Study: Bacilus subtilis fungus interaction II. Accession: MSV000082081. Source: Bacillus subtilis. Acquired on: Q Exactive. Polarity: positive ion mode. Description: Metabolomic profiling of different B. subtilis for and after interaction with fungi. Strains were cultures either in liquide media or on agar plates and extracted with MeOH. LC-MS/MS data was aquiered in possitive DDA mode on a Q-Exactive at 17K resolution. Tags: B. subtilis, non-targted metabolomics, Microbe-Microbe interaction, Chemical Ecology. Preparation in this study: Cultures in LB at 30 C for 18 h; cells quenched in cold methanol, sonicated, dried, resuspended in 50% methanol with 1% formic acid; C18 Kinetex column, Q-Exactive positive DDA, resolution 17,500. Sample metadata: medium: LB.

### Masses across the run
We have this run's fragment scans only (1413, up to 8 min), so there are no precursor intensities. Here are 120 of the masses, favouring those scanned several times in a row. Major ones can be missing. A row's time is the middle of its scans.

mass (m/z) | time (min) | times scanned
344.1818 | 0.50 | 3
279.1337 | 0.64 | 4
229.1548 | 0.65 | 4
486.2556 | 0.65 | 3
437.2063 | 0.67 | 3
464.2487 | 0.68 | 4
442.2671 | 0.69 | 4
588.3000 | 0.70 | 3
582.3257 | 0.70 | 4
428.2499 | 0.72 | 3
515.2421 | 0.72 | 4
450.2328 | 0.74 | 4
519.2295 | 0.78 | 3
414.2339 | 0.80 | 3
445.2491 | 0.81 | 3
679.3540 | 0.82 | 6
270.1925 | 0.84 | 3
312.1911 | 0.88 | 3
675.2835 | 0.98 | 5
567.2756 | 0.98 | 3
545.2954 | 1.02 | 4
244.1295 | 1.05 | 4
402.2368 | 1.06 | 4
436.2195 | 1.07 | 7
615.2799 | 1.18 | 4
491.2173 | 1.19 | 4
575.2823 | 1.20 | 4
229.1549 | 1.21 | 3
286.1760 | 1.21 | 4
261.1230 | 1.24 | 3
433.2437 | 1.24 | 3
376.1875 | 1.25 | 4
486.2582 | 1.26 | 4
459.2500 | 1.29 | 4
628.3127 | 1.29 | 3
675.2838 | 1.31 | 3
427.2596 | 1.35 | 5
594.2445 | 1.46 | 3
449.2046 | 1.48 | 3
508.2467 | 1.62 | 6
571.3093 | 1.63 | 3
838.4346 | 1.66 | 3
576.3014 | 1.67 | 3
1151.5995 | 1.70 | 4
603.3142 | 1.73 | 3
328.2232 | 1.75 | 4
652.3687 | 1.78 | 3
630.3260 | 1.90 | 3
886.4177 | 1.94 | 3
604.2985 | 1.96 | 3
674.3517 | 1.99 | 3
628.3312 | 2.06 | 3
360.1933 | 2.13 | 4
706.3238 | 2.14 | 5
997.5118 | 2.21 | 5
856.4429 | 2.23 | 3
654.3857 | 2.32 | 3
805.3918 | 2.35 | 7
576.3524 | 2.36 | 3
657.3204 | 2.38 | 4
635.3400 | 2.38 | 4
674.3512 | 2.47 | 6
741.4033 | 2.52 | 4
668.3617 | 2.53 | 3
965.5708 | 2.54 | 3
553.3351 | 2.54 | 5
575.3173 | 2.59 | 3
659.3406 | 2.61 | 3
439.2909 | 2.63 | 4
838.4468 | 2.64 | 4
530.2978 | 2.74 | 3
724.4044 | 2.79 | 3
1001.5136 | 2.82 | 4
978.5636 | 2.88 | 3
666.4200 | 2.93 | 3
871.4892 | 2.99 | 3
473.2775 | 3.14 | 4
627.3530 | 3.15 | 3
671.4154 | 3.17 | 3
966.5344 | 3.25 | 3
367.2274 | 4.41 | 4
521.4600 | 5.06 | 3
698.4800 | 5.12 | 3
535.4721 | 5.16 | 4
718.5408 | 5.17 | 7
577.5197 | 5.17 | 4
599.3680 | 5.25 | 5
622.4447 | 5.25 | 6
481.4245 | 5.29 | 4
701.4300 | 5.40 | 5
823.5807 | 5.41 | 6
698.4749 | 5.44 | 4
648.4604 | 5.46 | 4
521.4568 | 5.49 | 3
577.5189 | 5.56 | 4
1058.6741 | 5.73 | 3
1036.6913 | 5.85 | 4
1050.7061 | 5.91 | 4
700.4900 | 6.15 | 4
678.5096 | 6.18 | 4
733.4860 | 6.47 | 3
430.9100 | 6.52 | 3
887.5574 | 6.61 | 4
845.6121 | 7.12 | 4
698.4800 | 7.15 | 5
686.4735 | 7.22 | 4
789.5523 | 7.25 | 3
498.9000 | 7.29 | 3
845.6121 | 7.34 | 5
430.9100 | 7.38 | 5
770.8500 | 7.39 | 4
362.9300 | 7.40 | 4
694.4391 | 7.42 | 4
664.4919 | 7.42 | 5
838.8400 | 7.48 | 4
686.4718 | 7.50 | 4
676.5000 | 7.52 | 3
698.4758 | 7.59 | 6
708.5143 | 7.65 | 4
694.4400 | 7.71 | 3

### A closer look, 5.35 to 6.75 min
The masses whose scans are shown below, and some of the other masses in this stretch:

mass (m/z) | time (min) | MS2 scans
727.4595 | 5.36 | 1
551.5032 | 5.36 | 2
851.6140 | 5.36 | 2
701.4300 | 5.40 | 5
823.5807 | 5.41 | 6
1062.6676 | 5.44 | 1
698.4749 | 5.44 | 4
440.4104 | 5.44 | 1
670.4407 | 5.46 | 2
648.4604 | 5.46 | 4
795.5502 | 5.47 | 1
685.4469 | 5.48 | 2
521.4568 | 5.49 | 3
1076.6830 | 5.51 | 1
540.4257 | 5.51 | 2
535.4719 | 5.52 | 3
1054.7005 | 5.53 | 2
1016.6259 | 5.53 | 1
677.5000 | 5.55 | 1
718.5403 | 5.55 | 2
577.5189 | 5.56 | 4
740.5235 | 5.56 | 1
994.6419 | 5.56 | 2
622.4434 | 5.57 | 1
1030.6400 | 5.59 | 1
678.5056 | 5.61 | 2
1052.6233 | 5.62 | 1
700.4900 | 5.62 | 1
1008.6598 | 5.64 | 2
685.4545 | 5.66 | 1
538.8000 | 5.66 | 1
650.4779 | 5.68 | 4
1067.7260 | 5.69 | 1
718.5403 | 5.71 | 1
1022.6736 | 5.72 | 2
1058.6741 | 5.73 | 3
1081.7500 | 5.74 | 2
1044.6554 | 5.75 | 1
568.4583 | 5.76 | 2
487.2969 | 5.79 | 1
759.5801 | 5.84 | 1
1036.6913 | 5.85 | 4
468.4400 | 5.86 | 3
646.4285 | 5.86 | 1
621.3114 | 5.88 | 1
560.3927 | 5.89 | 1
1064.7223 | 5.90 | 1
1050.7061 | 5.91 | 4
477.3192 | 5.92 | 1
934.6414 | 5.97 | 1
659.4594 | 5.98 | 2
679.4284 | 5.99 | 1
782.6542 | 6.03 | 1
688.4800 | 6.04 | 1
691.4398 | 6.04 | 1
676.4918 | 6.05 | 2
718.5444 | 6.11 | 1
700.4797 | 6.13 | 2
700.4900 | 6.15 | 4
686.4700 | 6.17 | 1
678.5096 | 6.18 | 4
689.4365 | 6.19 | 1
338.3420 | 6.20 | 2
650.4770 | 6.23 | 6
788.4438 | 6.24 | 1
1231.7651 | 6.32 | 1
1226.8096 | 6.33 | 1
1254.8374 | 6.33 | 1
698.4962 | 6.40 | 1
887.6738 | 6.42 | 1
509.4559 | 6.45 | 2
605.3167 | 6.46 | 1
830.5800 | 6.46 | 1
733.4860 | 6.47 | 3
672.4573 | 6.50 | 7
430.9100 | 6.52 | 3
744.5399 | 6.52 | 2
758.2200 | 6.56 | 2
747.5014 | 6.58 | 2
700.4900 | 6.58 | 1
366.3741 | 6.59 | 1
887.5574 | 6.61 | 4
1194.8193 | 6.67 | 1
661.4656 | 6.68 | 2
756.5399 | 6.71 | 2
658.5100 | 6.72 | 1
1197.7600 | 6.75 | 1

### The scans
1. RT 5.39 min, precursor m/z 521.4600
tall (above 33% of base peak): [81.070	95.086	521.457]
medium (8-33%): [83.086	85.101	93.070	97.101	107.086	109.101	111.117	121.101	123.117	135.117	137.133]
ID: Ion C33H61O4+, likely [M+H-H2O]+ of C33H62O5; structure open.
Fragment ions: m/z 81.070 C6H9+ | m/z 83.086 C6H11+ | m/z 85.101 C6H13+ | m/z 93.070 C7H9+ | m/z 95.086 C7H11+ | m/z 97.101 C7H13+ | m/z 107.086 C8H11+ | m/z 109.101 C8H13+ | m/z 111.117 C8H15+ | m/z 121.101 C9H13+ | m/z 123.117 C9H15+ | m/z 135.117 C10H15+ | m/z 137.133 C10H17+ | m/z 521.457 precursor

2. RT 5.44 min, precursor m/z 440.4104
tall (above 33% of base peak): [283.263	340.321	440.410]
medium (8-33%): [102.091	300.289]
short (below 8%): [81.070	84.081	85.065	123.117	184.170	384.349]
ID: Ion C27H54NO3+, likely [M+H]+ of C27H53NO3; structure open. Likely class: Fatty Acyls.
Fragment ions: m/z 84.081 C5H10N+ | m/z 85.065 C5H9O+ | m/z 102.091 C5H12NO+ | m/z 123.117 C9H15+ | m/z 283.263 C18H35O2+ | m/z 300.289 C18H38NO2+ | m/z 340.321 C21H42NO2+ | m/z 440.410 precursor
Candidates for C27H53NO3 [M+H]+, with the chance of each: CCCCCCCCCCCCCCCC(=O)OCCN1C(C)(C)CC(O)CC1(C)C (in silico) 20% | none of these 80%

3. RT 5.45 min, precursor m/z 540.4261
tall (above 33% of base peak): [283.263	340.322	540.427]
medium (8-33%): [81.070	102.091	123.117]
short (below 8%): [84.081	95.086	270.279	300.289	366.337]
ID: Composition C31H58NO6+; not identified further.
Fragment ions: m/z 81.070 C6H9+ | m/z 84.081 C5H10N+ | m/z 102.091 C5H12NO+ | m/z 123.117 C9H15+ | m/z 270.279 C17H36NO+ | m/z 283.263 C18H35O2+ | m/z 340.322 C21H42NO2+ | m/z 540.427 precursor

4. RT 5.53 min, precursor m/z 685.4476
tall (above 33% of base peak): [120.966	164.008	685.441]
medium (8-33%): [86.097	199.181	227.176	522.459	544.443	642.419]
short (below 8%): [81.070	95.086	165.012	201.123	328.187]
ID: Fragments with one fitting formula: 95.086 C7H11+, 86.097 C5H12N+. Possible markers: 86.097 (leucine or isoleucine immonium).

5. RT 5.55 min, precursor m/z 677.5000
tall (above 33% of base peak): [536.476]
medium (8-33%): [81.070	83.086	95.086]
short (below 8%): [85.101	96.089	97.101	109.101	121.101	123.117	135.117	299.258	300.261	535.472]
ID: Fragments with one fitting formula: 135.117 C10H15+, 123.117 C9H15+, 121.101 C9H13+, 109.101 C8H13+, 97.101 C7H13+, 95.086 C7H11+, 83.086 C6H11+, 81.070 C6H9+.

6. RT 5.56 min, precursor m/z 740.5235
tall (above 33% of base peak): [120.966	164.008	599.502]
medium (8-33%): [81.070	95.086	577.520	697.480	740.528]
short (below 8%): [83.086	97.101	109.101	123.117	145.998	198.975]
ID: Ion C39H76NNaO8P+, likely [M+Na]+ of C39H76NO8P; structure open. Likely class: Glycerophospholipids.
Fragment ions: m/z 81.070 C6H9+ | m/z 83.086 C6H11+ | m/z 95.086 C7H11+ | m/z 97.101 C7H13+ | m/z 109.101 C8H13+ | m/z 164.008 C2H8NNaO4P+ | m/z 577.520 C37H69O4+ | m/z 599.502 C37H68NaO4+ | m/z 697.480 C37H71NaO8P+ loss of C2H5N | m/z 740.528 precursor

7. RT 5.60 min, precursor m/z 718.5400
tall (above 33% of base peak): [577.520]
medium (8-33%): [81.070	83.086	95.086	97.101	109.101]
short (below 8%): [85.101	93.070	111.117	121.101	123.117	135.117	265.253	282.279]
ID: Comes out with scan 6, and the two masses fit one molecule, C39H76NO8P, as [M+Na]+ there and [M+H]+ here. Level 3: PE 34:1 | C39H76NO8P | [M+H]+. Only the total of carbons and double bonds is known.
Fragment ions: m/z 81.070 C6H9+ | m/z 83.086 C6H11+ | m/z 85.101 C6H13+ | m/z 95.086 C7H11+ | m/z 97.101 C7H13+ | m/z 109.101 C8H13+ | m/z 121.101 C9H13+ | m/z 123.117 C9H15+ | m/z 135.117 C10H15+ | m/z 282.279 C18H36NO+ | m/z 577.520 C37H69O4+

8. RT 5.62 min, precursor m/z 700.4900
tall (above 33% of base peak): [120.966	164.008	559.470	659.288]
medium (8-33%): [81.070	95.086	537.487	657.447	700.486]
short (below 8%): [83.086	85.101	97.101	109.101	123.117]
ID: Ion C36H72NNaO8P+, likely [M+Na]+ of C36H72NO8P; structure open. Likely class: Glycerophospholipids.
Fragment ions: m/z 81.070 C6H9+ | m/z 83.086 C6H11+ | m/z 95.086 C7H11+ | m/z 109.101 C8H13+ | m/z 123.117 C9H15+ | m/z 164.008 C2H8NNaO4P+ | m/z 559.470 C34H64NaO4+ | m/z 657.447 C34H67NaO8P+ loss of C2H5N | m/z 700.486 precursor

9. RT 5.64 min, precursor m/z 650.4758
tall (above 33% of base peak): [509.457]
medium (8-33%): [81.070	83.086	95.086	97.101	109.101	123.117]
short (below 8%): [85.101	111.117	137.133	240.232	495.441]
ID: PE 29:0, C34H68NO8P, [M+H]+; phosphatidylethanolamine by its class-specific fragments.
Fragment ions: m/z 81.070 C6H9+ | m/z 83.086 C6H11+ | m/z 85.101 C6H13+ | m/z 95.086 C7H11+ | m/z 97.101 C7H13+ | m/z 109.101 C8H13+ | m/z 123.117 C9H15+ | m/z 509.457 C32H61O4+

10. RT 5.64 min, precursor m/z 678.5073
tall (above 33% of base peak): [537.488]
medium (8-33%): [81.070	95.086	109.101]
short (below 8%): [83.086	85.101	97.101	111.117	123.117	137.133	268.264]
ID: Appears at about the same time as scan 8, and together they fit one molecule, C36H72NO8P, as [M+Na]+ there and [M+H]+ here. [M+H]+ of PE 31:0, C36H72NO8P (rule-based lipid annotation). Only the total of carbons and double bonds is known.
Fragment ions: m/z 81.070 C6H9+ | m/z 83.086 C6H11+ | m/z 85.101 C6H13+ | m/z 95.086 C7H11+ | m/z 97.101 C7H13+ | m/z 109.101 C8H13+ | m/z 123.117 C9H15+ | m/z 537.488 C34H65O4+

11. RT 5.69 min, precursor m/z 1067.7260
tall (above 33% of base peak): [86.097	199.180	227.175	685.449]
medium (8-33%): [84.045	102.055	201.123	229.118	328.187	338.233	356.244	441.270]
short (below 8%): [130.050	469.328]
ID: Fragments with one fitting formula: 130.050 C5H8NO3+, 102.055 C4H8NO2+, 86.097 C5H12N+, 84.045 C4H6NO+. Possible markers: 86.097 (leucine or isoleucine immonium), 84.045 (glutamate or glutamine fragment).

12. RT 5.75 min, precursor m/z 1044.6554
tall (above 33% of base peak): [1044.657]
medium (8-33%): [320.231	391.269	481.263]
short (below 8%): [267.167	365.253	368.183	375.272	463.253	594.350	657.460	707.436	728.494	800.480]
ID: [M+Na]+ of C52H91N7O13. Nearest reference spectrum Surfactin B, C1(CC(C)C)NC(=O)C(CC(C)C)NC(=O)C(CC(=O)O)NC(=O)C(C(C)C)NC(=O)C(CC(C)C)NC(=O)C(CC(C)C)NC(=O)C(CCC(=O)O)NC(=O)CC(CCCCCCCCC(C)C)OC1=O; the fit is partial, so an isomer is as likely. Chain, branch and double-bond positions are not determined.
Fragment ions: m/z 267.167 C9H23N4O5+ | m/z 320.231 C16H31N3NaO2+ | m/z 1044.657 precursor

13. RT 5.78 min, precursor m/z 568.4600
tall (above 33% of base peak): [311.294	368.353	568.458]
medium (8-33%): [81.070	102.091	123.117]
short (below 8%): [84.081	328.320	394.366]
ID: Ion C33H62NO6+, likely [M+H]+ of C33H61NO6; structure open. Likely class: Fatty Acyls.
Fragment ions: m/z 81.070 C6H9+ | m/z 84.081 C5H10N+ | m/z 102.091 C5H12NO+ | m/z 123.117 C9H15+ | m/z 311.294 C20H39O2+ | m/z 368.353 C23H46NO2+ | m/z 568.458 precursor
Candidates for C33H61NO6 [M+H]+, with the chance of each: CCCCCCCCCCCCCCCCCC(=O)OCCN1C(C)(C)CC(OC(=O)CCC(=O)O)CC1(C)C (in silico) 22% | none of these 78%

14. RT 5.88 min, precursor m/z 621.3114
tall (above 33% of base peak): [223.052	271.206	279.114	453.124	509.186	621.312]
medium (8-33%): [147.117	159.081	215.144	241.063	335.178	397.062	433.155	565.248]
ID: Ion C33H51O7P2+, likely [M+H]+ of C33H50O7P2; structure open. Likely class: Benzene and substituted derivatives.
Fragment ions: m/z 147.117 C11H15+ | m/z 159.081 C11H11O+ | m/z 215.144 C15H19O+ | m/z 223.052 C11H12O3P+ | m/z 241.063 C11H14O4P+ | m/z 271.206 C19H27O+ | m/z 279.114 C15H20O3P+ | m/z 335.178 C19H28O3P+ | m/z 397.062 C17H19O7P2+ | m/z 433.155 C19H31O7P2+ | m/z 453.124 C21H27O7P2+ | m/z 509.186 C25H35O7P2+ | m/z 565.248 C29H43O7P2+ loss of C4H8 | m/z 621.312 precursor

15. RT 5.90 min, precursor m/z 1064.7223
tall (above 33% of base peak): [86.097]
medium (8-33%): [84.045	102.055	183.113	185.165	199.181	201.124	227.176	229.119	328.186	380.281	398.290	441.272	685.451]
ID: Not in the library, but it fragments like Surfactin B (CC(C)CCCCCCCCC1CC(=O)NC(CCC(=O)O)C(=O)NC(CC(C)C)C(=O)NC(CC(C)C)C(=O)NC(C(C)C)C(=O)NC(CC(=O)O)C(=O)NC(CC(C)C)C(=O)NC(CC(C)C)C(=O)O1) offset by +42.0470 = +C3H6. (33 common, 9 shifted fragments) Likely C55H97N7O13, observed as [M+H]+. Most simply C3H6 more (longer chain), position undetermined.
Fragment ions: m/z 84.045 C4H6NO+ | m/z 86.097 C5H12N+ | m/z 102.055 C4H8NO2+ | m/z 183.113 C9H15N2O2+ | m/z 185.165 C10H21N2O+ | m/z 199.181 C11H23N2O+ | m/z 201.124 C9H17N2O3+ | m/z 227.176 C12H23N2O2+ | m/z 328.186 C15H26N3O5+ | m/z 398.290 C22H40NO5+

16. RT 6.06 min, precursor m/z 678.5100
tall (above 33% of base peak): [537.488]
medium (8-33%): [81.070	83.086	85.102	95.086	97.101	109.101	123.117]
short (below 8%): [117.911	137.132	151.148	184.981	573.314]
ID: Lipid: PE 31:0 (C36H72NO8P, [M+H]+).
Fragment ions: m/z 81.070 C6H9+ | m/z 83.086 C6H11+ | m/z 85.102 C6H13+ | m/z 95.086 C7H11+ | m/z 97.101 C7H13+ | m/z 109.101 C8H13+ | m/z 123.117 C9H15+ | m/z 137.132 C10H17+ | m/z 537.488 C34H65O4+

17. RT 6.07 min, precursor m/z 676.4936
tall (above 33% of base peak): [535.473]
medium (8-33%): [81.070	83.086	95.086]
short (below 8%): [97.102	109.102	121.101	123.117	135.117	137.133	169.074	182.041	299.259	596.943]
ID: Lipid: PE 31:1 (C36H70NO8P, [M+H]+). Only the total of carbons and double bonds is known.
Fragment ions: m/z 81.070 C6H9+ | m/z 83.086 C6H11+ | m/z 95.086 C7H11+ | m/z 97.102 C7H13+ | m/z 109.102 C8H13+ | m/z 121.101 C9H13+ | m/z 123.117 C9H15+ | m/z 135.117 C10H15+ | m/z 299.259 C18H35O3+ | m/z 535.473 C34H63O4+

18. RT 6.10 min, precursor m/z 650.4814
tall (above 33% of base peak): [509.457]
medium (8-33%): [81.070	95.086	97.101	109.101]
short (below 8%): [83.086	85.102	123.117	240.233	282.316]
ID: Tentative formulas, best first: C38H68NO5S+ 0.08. Fragments with one fitting formula: 123.117 C9H15+, 109.101 C8H13+, 97.101 C7H13+, 95.086 C7H11+, 85.102 C6H13+, 83.086 C6H11+, 81.070 C6H9+.

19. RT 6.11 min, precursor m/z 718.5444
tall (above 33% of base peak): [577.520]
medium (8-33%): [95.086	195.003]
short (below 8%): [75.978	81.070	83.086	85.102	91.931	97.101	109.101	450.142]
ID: Fragments with one fitting formula: 109.101 C8H13+, 97.101 C7H13+, 95.086 C7H11+.

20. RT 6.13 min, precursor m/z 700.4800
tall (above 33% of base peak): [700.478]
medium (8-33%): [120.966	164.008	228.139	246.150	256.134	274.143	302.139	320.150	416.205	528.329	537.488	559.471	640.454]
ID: No confident match or formula.

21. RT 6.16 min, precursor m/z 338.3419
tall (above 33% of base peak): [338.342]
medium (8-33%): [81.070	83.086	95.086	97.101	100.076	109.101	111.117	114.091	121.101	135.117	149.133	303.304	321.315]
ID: [M+H]+ of FA 22:1 amide, C22H43NO; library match, given at the level the spectrum supports. Double-bond position and branching are not determined.
Fragment ions: m/z 81.070 C6H9+ | m/z 83.086 C6H11+ | m/z 95.086 C7H11+ | m/z 97.101 C7H13+ | m/z 100.076 C5H10NO+ | m/z 109.101 C8H13+ | m/z 111.117 C8H15+ | m/z 114.091 C6H12NO+ | m/z 121.101 C9H13+ | m/z 135.117 C10H15+ | m/z 149.133 C11H17+ | m/z 303.304 C22H39+ loss of H2O + NH3 | m/z 321.315 C22H41O+ loss of NH3 | m/z 338.342 precursor

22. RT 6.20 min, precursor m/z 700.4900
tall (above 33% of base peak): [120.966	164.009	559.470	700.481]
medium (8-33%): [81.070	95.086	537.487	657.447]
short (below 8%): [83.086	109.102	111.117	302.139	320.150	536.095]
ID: Elutes with scan 16, and the two masses fit one molecule, C36H72NO8P, as [M+H]+ there and [M+Na]+ here. The ion is then C36H72NNaO8P+.
Fragment ions: m/z 81.070 C6H9+ | m/z 83.086 C6H11+ | m/z 95.086 C7H11+ | m/z 109.102 C8H13+ | m/z 164.009 C2H8NNaO4P+ | m/z 559.470 C34H64NaO4+ | m/z 657.447 C34H67NaO8P+ loss of C2H5N

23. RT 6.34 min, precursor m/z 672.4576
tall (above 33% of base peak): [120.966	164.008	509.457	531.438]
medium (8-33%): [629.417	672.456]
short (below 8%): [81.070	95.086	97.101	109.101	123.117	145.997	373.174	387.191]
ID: Lipid PE 29:0 (C34H68NO8P, [M+Na]+); chains and positions are not fixed.
Fragment ions: m/z 81.070 C6H9+ | m/z 97.101 C7H13+ | m/z 164.008 C2H8NNaO4P+ | m/z 509.457 C32H61O4+ | m/z 531.438 C32H60NaO4+ | m/z 629.417 C32H63NaO8P+ loss of C2H5N | m/z 672.456 precursor

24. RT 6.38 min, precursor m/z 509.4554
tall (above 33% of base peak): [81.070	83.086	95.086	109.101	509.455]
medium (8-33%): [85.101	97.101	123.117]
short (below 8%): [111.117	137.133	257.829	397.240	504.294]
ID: Best ion formula, uncertain: C32H61O4+. May be an in-source fragment.
Fragment ions: m/z 81.070 C6H9+ | m/z 83.086 C6H11+ | m/z 85.101 C6H13+ | m/z 95.086 C7H11+ | m/z 97.101 C7H13+ | m/z 109.101 C8H13+ | m/z 111.117 C8H15+ | m/z 123.117 C9H15+ | m/z 137.133 C10H17+ | m/z 509.455 precursor

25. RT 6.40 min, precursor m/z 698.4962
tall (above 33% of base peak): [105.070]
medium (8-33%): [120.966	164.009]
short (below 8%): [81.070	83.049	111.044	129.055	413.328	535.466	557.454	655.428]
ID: Fragments with one fitting formula: 129.055 C6H9O3+, 111.044 C6H7O2+, 105.070 C8H9+.

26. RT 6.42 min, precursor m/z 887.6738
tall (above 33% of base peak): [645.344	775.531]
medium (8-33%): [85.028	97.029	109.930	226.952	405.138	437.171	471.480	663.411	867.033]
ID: Fragments with one fitting formula: 97.029 C5H5O2+, 85.028 C4H5O2+.

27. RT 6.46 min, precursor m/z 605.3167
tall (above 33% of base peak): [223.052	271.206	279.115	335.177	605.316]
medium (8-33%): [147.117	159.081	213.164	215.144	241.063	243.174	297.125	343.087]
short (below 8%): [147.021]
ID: Bis (2,4-di-tert-butylphenyl) pentaerythritol diphosphite, C33H50O6P2, [M+H]+, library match (level 2). SMILES CC(C)(C)c1ccc(OP2OCC3(CO2)COP(Oc2ccc(C(C)(C)C)cc2C(C)(C)C)OC3)c(C(C)(C)C)c1.
Fragment ions: m/z 159.081 C11H11O+ | m/z 213.164 C16H21+ | m/z 215.144 C15H19O+ | m/z 223.052 C11H12O3P+ | m/z 243.174 C17H23O+ | m/z 271.206 C19H27O+ | m/z 279.115 C15H20O3P+ | m/z 335.177 C19H28O3P+ | m/z 605.316 precursor

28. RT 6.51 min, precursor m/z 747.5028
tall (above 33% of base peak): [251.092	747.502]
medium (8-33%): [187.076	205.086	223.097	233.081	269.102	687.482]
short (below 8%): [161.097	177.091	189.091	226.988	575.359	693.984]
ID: Tentative formulas, best first: C43H71O10+ 0.17. Precursor loses C2H4O2 to 687.482.

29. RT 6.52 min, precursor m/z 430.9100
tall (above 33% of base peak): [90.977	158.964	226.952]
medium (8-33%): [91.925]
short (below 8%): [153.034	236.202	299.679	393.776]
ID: Likely salt cluster ion.

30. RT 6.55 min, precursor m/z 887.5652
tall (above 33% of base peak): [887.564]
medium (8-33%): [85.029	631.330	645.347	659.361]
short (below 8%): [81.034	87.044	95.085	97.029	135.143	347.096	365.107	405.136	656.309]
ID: Fragments with one fitting formula: 97.029 C5H5O2+, 95.085 C7H11+, 87.044 C4H7O2+, 85.029 C4H5O2+, 81.034 C5H5O+.

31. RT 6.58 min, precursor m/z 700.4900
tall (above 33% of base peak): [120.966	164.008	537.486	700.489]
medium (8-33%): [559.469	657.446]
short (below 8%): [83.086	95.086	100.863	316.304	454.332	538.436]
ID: Ion C36H72NNaO8P+, likely [M+Na]+ of C36H72NO8P; structure open. Likely class: Glycerophospholipids.
Fragment ions: m/z 83.086 C6H11+ | m/z 95.086 C7H11+ | m/z 164.008 C2H8NNaO4P+ | m/z 537.486 C32H66NaO4+ | m/z 538.436 C30H62NNaO3P+ | m/z 559.469 C34H64NaO4+ | m/z 657.446 C34H67NaO8P+ loss of C2H5N | m/z 700.489 precursor

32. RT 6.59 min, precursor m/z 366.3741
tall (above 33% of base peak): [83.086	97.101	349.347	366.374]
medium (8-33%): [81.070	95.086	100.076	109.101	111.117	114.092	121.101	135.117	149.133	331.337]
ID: Ion C24H48NO+, likely [M+H]+ of C24H47NO; structure open. Likely class: Fatty Acyls.
Fragment ions: m/z 81.070 C6H9+ | m/z 83.086 C6H11+ | m/z 95.086 C7H11+ | m/z 97.101 C7H13+ | m/z 100.076 C5H10NO+ | m/z 109.101 C8H13+ | m/z 111.117 C8H15+ | m/z 114.092 C6H12NO+ | m/z 121.101 C9H13+ | m/z 135.117 C10H15+ | m/z 149.133 C11H17+ | m/z 331.337 C24H43+ loss of H2O + NH3 | m/z 349.347 C24H45O+ loss of NH3 | m/z 366.374 precursor

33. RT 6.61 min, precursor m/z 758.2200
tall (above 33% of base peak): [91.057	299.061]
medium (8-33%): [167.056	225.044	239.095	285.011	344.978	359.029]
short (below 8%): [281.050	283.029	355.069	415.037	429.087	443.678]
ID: Likely siloxane background ion.

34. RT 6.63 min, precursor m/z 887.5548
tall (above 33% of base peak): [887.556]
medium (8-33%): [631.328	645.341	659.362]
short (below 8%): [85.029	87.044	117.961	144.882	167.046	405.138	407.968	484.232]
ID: Fragments with one fitting formula: 87.044 C4H7O2+, 85.029 C4H5O2+.

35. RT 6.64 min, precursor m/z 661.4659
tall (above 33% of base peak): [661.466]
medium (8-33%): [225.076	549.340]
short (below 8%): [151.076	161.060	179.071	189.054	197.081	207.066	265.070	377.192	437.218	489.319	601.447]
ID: Tentative formulas, best first: C37H66NaO8+ 0.68. Top candidate: [M+Na]+ of C37H66O8. Assuming C37H66NaO8+: fragments: 601.447 C37H61O6+, 549.340 C29H50NaO8+, 489.319 C27H46NaO6+, 377.192 C19H30NaO6+, 265.070 C11H14NaO6+, 225.076 C11H13O5+, 207.066 C11H11O4+, 197.081 C10H13O4+, 189.054 C11H9O3+, 179.071 C10H11O3+, 161.060 C10H9O2+, 151.076 C9H11O2+.

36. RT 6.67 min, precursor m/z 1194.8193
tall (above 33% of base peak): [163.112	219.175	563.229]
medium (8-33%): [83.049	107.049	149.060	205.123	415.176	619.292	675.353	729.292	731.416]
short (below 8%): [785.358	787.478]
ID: Likely Antioxidant 1010, CC(C)(C)c1cc(CCC(=O)OCC(COC(=O)CCc2cc(C(C)(C)C)c(O)c(C(C)(C)C)c2)(COC(=O)CCc2cc(C(C)(C)C)c(O)c(C(C)(C)C)c2)COC(=O)CCc2cc(C(C)(C)C)c(O)c(C(C)(C)C)c2)cc(C(C)(C)C)c1O (C73H108O12, [M+NH4]+).
Fragment ions: m/z 83.049 C5H7O+ | m/z 107.049 C7H7O+ hydroxybenzyl | m/z 149.060 C9H9O2+ | m/z 163.112 C11H15O+ | m/z 205.123 C13H17O2+ | m/z 219.175 C15H23O+ | m/z 415.176 C23H27O7+ | m/z 675.353 C40H51O9+ | m/z 729.292 C41H45O12+ | m/z 731.416 C44H59O9+ | m/z 787.478 C48H67O9+
Candidates for C73H108O12 [M+NH4]+, with the chance of each: Antioxidant 1010, CC(C)(C)c1cc(CCC(=O)OCC(COC(=O)CCc2cc(C(C)(C)C)c(O)c(C(C)(C)C)c2)(COC(=O)CCc2cc(C(C)(C)C)c(O)c(C(C)(C)C)c2)COC(=O)CCc2cc(C(C)(C)C)c(O)c(C(C)(C)C)c2)cc(C(C)(C)C)c1O 85% | none of these 15%

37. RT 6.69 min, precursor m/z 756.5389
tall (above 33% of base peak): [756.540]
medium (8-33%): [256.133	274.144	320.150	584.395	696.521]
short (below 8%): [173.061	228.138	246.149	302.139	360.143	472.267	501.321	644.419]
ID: Tentative formulas, best first: C43H75NNaO8+ 0.15.

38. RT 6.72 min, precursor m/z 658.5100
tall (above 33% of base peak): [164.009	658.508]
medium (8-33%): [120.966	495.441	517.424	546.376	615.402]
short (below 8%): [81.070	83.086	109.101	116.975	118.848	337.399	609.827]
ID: Fragments with one fitting formula: 109.101 C8H13+, 83.086 C6H11+, 81.070 C6H9+.

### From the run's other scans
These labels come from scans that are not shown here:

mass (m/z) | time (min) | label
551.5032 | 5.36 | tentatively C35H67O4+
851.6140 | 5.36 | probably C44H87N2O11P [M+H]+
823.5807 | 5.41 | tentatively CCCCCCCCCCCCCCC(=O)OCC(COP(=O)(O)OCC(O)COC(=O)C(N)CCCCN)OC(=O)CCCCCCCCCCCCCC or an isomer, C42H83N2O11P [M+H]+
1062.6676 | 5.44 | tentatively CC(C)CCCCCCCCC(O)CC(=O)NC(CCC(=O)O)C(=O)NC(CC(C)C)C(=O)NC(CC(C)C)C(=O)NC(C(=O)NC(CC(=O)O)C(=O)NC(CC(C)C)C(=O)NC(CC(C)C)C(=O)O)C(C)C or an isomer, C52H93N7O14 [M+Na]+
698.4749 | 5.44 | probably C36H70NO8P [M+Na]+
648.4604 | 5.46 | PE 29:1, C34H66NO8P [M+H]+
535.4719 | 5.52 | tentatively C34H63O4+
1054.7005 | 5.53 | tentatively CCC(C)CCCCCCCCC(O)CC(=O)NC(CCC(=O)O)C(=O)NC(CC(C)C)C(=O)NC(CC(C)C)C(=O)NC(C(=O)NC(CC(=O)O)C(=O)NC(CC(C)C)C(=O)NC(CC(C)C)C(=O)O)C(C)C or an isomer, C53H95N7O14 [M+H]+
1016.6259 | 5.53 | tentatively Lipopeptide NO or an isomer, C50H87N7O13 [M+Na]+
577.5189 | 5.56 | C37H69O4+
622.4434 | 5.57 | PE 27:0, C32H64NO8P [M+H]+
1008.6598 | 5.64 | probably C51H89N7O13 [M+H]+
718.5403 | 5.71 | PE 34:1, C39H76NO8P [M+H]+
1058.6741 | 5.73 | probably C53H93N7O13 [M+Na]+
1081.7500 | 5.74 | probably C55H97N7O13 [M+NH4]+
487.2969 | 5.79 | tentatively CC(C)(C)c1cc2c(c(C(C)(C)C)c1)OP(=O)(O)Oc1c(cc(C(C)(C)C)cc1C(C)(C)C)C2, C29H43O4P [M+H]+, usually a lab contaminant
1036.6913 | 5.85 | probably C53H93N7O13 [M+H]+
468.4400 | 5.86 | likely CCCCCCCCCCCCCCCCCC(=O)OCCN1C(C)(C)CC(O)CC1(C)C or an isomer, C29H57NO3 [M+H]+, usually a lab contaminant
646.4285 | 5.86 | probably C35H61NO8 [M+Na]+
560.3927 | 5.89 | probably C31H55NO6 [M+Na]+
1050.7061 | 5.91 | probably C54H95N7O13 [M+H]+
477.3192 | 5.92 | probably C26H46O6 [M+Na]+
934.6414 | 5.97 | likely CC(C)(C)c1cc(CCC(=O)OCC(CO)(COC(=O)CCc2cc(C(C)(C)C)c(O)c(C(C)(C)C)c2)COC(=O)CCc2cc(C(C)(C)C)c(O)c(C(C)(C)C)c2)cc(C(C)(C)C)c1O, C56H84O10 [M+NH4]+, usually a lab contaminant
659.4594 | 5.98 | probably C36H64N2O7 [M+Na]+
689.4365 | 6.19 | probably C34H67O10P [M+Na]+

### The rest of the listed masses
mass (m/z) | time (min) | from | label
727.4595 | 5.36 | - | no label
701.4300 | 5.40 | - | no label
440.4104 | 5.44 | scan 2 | probably C27H53NO3 [M+H]+
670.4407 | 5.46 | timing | probably [M+Na]+ of the molecule that gives 648.4604 (PE 29:1)
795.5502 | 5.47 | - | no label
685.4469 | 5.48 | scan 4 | no label
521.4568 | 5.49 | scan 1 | probably C33H62O5 [M+H-H2O]+
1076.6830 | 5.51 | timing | probably [M+Na]+ of the molecule that gives 1054.7005 (C53H95N7O14)
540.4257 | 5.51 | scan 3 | C31H58NO6+
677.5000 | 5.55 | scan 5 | no label
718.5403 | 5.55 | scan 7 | PE 34:1, C39H76NO8P [M+H]+
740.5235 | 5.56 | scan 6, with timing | probably [M+Na]+ of the molecule that gives 718.5403 (PE 34:1)
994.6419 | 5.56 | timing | probably [M+H]+ of the molecule that gives 1016.6259 (tentatively Lipopeptide NO or an isomer)
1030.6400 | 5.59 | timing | probably [M+Na]+ of the molecule that gives 1008.6598 (C51H89N7O13)
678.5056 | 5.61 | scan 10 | PE 31:0, C36H72NO8P [M+H]+
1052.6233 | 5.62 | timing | probably [M+2Na-H]+ of the molecule that gives 1008.6598 (C51H89N7O13)
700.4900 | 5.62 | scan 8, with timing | probably [M+Na]+ of the molecule that gives 678.5056 (PE 31:0)
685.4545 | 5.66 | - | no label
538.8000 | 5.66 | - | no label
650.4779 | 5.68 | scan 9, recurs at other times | PE 29:0, C34H68NO8P [M+H]+ (perhaps background, or a peak's tail)
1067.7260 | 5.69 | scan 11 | no label
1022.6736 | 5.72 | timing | probably [M+H]+ of the molecule that gives 1044.6554 (tentatively Surfactin B or an isomer)
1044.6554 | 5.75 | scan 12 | tentatively Surfactin B or an isomer, C52H91N7O13 [M+Na]+
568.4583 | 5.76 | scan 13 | probably C33H61NO6 [M+H]+
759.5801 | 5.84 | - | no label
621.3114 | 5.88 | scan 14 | probably C33H50O7P2 [M+H]+
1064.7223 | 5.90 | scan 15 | probably C55H97N7O13 [M+H]+
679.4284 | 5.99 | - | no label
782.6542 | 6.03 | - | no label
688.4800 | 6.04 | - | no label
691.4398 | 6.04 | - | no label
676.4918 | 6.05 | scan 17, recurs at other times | PE 31:1, C36H70NO8P [M+H]+ (perhaps background, or a peak's tail)
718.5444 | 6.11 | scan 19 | no label
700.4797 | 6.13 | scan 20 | no label
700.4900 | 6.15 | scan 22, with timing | probably [M+Na]+ of the molecule that gives 678.5096 (PE 31:0)
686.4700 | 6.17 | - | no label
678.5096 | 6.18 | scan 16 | PE 31:0, C36H72NO8P [M+H]+
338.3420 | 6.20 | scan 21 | putatively FA 22:1 amide, C22H43NO [M+H]+, usually a lab contaminant
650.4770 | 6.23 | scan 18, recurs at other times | no label (perhaps background, or a peak's tail)
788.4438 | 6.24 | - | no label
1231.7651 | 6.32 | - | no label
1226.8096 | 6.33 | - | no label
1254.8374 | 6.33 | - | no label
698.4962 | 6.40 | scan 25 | no label
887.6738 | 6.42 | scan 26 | no label
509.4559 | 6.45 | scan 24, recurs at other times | tentatively C32H61O4+ (perhaps background, or a peak's tail)
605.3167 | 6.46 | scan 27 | putatively Bis (2,4-di-tert-butylphenyl) pentaerythritol diphosphite, C33H50O6P2 [M+H]+, usually a lab contaminant
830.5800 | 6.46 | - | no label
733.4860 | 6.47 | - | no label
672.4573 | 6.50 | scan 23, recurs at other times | PE 29:0, C34H68NO8P [M+Na]+ (perhaps background, or a peak's tail)
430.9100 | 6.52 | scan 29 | probably a salt cluster ion
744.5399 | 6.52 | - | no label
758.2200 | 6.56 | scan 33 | probably a siloxane background ion
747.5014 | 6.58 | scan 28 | no label
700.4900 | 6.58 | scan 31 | probably C36H72NO8P [M+Na]+
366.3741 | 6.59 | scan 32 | probably C24H47NO [M+H]+
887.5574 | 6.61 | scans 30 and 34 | no label
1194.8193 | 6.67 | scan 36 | likely Antioxidant 1010, C73H108O12 [M+NH4]+, usually a lab contaminant
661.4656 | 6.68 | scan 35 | no label
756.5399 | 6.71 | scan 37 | no label
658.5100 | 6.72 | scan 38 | no label
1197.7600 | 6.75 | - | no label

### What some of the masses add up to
- At 5.46 min, 2 masses probably come from one molecule, PE 29:1 (C34H66NO8P): 648.4604 [M+H]+ and 670.4407 [M+Na]+.
- At 5.53 min, 2 masses probably come from one molecule, tentatively CCC(C)CCCCCCCCC(O)CC(=O)NC(CCC(=O)O)C(=O)NC(CC(C)C)C(=O)NC(CC(C)C)C(=O)NC(C(=O)NC(CC(=O)O)C(=O)NC(CC(C)C)C(=O)NC(CC(C)C)C(=O)O)C(C)C or an isomer (C53H95N7O14): 1054.7005 [M+H]+ and 1076.6830 [M+Na]+.
- At 5.53 min, 2 masses probably come from one molecule, tentatively Lipopeptide NO or an isomer (C50H87N7O13): 1016.6259 [M+Na]+ and 994.6419 [M+H]+.
- At 5.55 min, 2 masses probably come from one molecule, PE 34:1 (C39H76NO8P): 718.5403 [M+H]+ and 740.5235 [M+Na]+.
- At 5.61 min, 2 masses probably come from one molecule, PE 31:0 (C36H72NO8P): 678.5056 [M+H]+ and 700.4900 [M+Na]+.
- At 5.64 min, 3 masses probably come from one molecule, C51H89N7O13: 1008.6598 [M+H]+, 1030.6400 [M+Na]+ and 1052.6233 [M+2Na-H]+.
- At 5.75 min, 2 masses probably come from one molecule, tentatively Surfactin B or an isomer (C52H91N7O13): 1044.6554 [M+Na]+ and 1022.6736 [M+H]+.
- At 6.18 min, 2 masses probably come from one molecule, PE 31:0 (C36H72NO8P): 678.5096 [M+H]+ and 700.4900 [M+Na]+.